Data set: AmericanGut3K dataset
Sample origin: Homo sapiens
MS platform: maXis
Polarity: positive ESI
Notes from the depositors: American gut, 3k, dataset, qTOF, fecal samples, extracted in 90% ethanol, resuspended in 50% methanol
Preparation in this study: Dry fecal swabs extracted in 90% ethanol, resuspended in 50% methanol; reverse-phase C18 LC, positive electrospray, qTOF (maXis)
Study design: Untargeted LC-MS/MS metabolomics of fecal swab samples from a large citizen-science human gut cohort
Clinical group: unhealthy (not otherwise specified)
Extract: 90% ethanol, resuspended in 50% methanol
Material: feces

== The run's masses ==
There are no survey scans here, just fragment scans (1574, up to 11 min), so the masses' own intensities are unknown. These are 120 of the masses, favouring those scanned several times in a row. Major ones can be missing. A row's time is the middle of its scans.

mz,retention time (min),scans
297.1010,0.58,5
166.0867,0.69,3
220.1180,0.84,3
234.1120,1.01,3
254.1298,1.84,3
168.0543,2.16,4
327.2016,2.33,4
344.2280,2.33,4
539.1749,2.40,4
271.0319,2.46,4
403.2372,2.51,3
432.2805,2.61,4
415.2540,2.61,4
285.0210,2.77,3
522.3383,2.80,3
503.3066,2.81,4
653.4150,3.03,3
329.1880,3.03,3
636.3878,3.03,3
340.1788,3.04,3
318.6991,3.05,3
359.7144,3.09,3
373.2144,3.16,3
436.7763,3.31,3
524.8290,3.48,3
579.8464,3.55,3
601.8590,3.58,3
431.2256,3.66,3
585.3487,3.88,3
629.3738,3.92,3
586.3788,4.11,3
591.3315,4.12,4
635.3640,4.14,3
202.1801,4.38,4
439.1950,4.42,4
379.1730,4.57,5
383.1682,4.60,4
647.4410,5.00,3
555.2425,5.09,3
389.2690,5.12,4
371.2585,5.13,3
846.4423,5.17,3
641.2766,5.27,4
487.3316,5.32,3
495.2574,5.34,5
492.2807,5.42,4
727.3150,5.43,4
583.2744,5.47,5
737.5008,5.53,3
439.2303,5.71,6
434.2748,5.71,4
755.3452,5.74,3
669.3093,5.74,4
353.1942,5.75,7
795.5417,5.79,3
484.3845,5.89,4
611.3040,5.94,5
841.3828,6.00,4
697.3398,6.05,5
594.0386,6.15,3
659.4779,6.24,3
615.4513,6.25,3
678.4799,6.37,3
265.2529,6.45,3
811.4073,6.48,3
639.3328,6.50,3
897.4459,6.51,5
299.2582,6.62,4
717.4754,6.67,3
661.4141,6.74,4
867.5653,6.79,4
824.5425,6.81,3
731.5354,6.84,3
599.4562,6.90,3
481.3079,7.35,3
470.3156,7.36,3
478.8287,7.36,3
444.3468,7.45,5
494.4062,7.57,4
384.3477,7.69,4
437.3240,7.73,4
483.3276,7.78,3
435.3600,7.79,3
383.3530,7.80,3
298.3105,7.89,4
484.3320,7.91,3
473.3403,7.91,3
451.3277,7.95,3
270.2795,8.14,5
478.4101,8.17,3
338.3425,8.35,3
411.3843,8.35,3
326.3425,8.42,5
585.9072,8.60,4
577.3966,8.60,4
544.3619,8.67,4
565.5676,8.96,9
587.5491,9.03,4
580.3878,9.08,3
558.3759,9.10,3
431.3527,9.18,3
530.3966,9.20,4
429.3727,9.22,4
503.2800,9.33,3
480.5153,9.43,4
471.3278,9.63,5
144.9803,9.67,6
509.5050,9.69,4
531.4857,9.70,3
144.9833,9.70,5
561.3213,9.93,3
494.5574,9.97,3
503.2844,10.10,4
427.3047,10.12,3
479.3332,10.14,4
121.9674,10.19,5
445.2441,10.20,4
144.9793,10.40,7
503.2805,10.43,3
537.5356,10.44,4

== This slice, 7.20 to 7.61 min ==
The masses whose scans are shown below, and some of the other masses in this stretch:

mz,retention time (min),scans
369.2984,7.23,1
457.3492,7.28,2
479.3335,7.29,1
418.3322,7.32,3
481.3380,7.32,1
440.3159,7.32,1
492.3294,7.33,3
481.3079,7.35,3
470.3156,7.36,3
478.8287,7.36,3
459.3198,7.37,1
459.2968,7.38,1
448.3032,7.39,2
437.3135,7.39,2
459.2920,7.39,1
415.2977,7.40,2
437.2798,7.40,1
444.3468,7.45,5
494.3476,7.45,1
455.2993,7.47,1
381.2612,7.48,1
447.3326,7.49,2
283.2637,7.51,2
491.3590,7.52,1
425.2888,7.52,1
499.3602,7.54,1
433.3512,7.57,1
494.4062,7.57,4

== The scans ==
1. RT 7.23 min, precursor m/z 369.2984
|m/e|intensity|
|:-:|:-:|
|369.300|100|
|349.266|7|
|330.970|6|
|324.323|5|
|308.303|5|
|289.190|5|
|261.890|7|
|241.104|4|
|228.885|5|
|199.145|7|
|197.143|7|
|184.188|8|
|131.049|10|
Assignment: Ion formula probably C22H41O4+. A better scan would help confirm this.

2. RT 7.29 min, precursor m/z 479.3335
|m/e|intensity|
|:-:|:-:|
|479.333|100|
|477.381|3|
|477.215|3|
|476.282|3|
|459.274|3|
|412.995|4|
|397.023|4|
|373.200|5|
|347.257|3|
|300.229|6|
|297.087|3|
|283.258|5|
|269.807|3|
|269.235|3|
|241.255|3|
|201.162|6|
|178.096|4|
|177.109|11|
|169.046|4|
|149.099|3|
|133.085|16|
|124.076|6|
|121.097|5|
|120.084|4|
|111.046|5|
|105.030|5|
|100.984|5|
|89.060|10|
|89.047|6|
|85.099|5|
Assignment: Ion formula probably C28H47O6+. A better scan would help confirm this.

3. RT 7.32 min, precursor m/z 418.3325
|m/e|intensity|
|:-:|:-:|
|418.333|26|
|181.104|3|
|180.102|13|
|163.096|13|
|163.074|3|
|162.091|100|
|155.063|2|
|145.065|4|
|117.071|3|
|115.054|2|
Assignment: Ion C26H44NO3+, likely [M+H]+ of C26H43NO3; structure open. Confidence 0.99.
Fragment ions: m/z 145.065 C10H9O+; m/z 162.091 C10H12NO+; m/z 180.102 C10H14NO2+; m/z 418.333 precursor

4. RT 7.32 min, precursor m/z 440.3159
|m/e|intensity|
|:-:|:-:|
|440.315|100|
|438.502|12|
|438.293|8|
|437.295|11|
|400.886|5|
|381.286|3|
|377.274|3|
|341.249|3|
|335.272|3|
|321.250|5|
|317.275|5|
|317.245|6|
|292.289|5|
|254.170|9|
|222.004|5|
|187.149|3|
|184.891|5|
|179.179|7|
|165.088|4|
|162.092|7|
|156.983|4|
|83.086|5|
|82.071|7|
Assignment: Comes out with scan 3, and together they fit one molecule, C26H43NO3, as [M+H]+ there and [M+Na]+ here. That would make the ion C26H43NNaO3+.

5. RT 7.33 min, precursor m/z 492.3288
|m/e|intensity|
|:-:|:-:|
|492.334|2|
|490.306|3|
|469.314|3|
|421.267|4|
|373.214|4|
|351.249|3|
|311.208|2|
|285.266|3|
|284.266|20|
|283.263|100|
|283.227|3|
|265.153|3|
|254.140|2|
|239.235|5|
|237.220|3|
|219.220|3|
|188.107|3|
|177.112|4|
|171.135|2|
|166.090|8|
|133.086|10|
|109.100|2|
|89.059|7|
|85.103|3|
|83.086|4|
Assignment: Ion formula probably C28H46NO6+. A better scan would help confirm this. Confidence 0.71.
Fragment ions: m/z 83.086 C6H11+; m/z 283.263 C18H35O2+; m/z 492.334 precursor

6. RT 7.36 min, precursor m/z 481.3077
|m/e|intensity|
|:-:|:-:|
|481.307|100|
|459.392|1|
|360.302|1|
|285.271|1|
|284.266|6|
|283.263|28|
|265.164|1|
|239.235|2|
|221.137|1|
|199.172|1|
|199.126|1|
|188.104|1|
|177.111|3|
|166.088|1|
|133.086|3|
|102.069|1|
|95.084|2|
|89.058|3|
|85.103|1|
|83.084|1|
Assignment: Ion formula probably C29H46KO3+. Another ion of the same compound would help confirm this. Confidence 0.68.
Fragment ions: m/z 95.084 C7H11+; m/z 239.235 C16H31O+; m/z 283.263 C18H35O2+; m/z 481.307 precursor

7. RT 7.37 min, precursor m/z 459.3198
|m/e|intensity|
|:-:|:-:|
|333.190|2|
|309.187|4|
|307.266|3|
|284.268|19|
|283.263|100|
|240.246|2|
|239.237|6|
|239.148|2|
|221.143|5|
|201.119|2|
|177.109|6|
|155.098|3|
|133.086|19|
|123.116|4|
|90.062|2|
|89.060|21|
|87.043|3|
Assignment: Ion formula probably C27H43N2O4+. A better scan would help confirm this. Confidence 0.69.
Fragment ions: m/z 239.237 C16H31O+; m/z 283.263 C18H35O2+

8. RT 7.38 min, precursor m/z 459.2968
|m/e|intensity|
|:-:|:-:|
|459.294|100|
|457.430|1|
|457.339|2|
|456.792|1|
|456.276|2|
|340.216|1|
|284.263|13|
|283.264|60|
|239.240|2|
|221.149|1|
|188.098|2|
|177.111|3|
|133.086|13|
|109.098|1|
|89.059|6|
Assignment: Ion formula probably C24H43O8+. A better scan would help confirm this. Confidence 0.78.
Fragment ions: m/z 89.059 C4H9O2+; m/z 133.086 C6H13O3+; m/z 177.111 C8H17O4+; m/z 283.264 C18H35O2+; m/z 459.294 precursor

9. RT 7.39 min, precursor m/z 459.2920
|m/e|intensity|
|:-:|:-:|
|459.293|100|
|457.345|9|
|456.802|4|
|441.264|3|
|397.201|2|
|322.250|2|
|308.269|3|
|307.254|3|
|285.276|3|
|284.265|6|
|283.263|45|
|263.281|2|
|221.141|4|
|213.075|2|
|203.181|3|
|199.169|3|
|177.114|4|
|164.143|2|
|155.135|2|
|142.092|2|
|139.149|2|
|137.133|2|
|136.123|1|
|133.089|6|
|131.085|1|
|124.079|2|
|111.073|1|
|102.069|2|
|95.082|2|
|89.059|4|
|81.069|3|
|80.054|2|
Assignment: Ion formula probably C24H43O8+. A better scan would help confirm this. Confidence 0.74.
Fragment ions: m/z 81.069 C6H9+; m/z 89.059 C4H9O2+; m/z 137.133 C10H17+; m/z 199.169 C12H23O2+; m/z 283.263 C18H35O2+; m/z 459.293 precursor

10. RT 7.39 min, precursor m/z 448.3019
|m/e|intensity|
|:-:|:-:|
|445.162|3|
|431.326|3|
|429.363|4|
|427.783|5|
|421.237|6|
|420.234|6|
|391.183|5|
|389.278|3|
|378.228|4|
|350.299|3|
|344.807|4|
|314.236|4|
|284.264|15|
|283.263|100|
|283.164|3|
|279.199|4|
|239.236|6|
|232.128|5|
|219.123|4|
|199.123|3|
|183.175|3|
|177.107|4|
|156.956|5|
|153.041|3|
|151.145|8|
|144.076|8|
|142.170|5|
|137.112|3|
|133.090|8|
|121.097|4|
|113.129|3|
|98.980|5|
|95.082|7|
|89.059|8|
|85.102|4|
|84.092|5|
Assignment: Small ions: 144.076 C5H10N3O2+, 89.059 C4H9O2+.

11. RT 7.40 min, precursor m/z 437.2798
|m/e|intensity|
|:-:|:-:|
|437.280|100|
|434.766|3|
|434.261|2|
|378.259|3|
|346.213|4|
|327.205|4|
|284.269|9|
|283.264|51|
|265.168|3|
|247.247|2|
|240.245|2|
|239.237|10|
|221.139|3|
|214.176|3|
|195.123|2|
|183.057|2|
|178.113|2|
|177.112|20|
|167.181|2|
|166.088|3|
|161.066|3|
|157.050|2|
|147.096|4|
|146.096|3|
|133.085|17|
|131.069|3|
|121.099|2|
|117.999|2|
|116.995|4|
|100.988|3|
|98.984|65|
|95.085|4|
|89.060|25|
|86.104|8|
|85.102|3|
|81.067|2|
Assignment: Small ions: 146.096 C10H12N+, 89.060 C4H9O2+. Commonly read as 89.060 (polyethylene glycol unit), though other structures fit.

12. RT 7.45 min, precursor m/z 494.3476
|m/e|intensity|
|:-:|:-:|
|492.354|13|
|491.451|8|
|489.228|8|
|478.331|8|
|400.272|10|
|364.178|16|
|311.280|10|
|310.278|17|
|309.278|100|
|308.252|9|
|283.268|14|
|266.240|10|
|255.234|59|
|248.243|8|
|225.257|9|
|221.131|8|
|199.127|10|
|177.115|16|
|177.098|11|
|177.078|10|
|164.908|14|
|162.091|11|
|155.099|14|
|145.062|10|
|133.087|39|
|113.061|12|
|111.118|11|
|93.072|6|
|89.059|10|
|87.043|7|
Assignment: Ion formula probably C28H48NO6+. A better scan would help confirm this. Confidence 0.80.
Fragment ions: m/z 87.043 C4H7O2+; m/z 111.118 C8H15+; m/z 162.091 C10H12NO+; m/z 221.131 C17H17+; m/z 225.257 C16H33+; m/z 309.278 C20H37O2+

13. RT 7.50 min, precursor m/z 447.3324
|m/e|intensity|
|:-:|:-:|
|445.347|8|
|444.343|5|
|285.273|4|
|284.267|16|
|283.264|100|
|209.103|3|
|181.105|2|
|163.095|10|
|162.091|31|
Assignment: Ion formula probably C24H47O7+. A better scan would help confirm this. Confidence 0.80.
Fragment ions: m/z 283.264 C18H35O2+
Ranked candidates for C24H46O7 [M+H]+: 0.15 2-[2-[2-(2-hexadecanoyloxyethoxy)ethoxy]ethoxy]acetic acid, CCCCCCCCCCCCCCCC(=O)OCCOCCOCCOCC(=O)O; 0.03 CCCCCCC(O)CCCCCCCCCCC(=O)OC(CO)C1OCC(O)C1O; 0.03 CCCCCCCCCCCCCCCC(=O)OCCOCC(O)C1OCC(O)C1O; 0.79 none of these

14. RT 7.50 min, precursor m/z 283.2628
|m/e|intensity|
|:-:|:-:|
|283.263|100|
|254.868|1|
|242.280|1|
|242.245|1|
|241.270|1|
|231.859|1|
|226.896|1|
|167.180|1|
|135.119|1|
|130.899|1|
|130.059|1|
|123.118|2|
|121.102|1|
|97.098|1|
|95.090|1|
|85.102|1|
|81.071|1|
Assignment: Ion formula probably C18H35O2+.

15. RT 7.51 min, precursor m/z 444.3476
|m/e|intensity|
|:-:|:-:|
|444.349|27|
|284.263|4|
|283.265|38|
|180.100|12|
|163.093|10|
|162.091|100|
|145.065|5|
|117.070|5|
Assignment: Ion formula probably C28H46NO3+. A better scan would help confirm this. Confidence 0.79.
Fragment ions: m/z 117.070 C9H9+; m/z 145.065 C10H9O+; m/z 162.091 C10H12NO+; m/z 444.349 precursor

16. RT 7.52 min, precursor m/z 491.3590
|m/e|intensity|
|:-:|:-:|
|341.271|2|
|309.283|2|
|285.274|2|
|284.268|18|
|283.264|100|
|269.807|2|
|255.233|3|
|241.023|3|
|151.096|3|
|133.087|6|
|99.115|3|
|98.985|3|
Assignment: Tentatively CCCCCCCCCCCCCCCC(=O)OCCOCCOCCOCCOCC(=O)O or a related isomer (C26H50O8, [M+H]+). A better scan would help confirm this. Confidence 0.67.
Fragment ions: m/z 283.264 C18H35O2+

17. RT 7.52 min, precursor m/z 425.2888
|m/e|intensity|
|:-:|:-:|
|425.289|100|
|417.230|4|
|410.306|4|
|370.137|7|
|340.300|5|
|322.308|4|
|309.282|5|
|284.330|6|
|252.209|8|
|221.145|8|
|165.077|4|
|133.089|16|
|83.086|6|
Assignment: Ion formula probably C22H42NaO6+. A better scan would help confirm this.

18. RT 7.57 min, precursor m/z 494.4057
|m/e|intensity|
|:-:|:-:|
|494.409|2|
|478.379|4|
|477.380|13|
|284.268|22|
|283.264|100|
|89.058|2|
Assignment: Composition C26H56NO7+; not identified further. Some main peaks are unassigned, so the spectrum may be mixed.

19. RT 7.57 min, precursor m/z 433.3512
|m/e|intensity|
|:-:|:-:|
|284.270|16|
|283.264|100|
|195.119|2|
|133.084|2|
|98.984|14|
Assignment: Likely 2-[2-[2-(2-hydroxyethoxy)ethoxy]ethoxy]ethyl hexadecanoate, CCCCCCCCCCCCCCCC(=O)OCCOCCOCCOCCO or a close isomer (C24H48O6, [M+H]+). Confidence 0.80. Likely class: Fatty Acyls.
Fragment ions: m/z 283.264 C18H35O2+

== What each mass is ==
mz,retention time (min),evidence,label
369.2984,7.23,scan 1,tentatively C22H41O4+
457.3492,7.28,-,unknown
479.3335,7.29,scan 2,tentatively C28H47O6+
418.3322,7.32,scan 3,probably C26H43NO3 [M+H]+
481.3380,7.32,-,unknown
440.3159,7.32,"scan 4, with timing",probably [M+Na]+ of the molecule that gives 418.3322 (C26H43NO3)
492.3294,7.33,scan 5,tentatively C28H46NO6+
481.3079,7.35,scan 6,tentatively C29H46KO3+
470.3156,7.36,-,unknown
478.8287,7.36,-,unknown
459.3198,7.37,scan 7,tentatively C27H43N2O4+
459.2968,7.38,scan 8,tentatively C24H43O8+
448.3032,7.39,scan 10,unknown
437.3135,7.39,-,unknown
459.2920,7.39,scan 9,tentatively C24H43O8+
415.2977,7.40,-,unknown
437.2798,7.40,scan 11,unknown
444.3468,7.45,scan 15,tentatively C28H46NO3+
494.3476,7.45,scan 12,tentatively C28H48NO6+
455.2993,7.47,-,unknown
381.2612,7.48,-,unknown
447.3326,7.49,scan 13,tentatively C24H47O7+
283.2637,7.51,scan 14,tentatively C18H35O2+
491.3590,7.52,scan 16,"tentatively CCCCCCCCCCCCCCCC(=O)OCCOCCOCCOCCOCC(=O)O or an isomer, C26H50O8 [M+H]+, usually a lab contaminant"
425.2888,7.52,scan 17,tentatively C22H42NaO6+
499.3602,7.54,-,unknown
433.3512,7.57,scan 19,"likely 2-[2-[2-(2-hydroxyethoxy)ethoxy]ethoxy]ethyl hexadecanoate or an isomer, C24H48O6 [M+H]+, usually a lab contaminant"
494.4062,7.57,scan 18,probably C26H56NO7+ (the spectrum may be mixed)

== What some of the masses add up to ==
- At 7.32 min, 2 masses probably come from one molecule, C26H43NO3: 418.3322 [M+H]+ and 440.3159 [M+Na]+.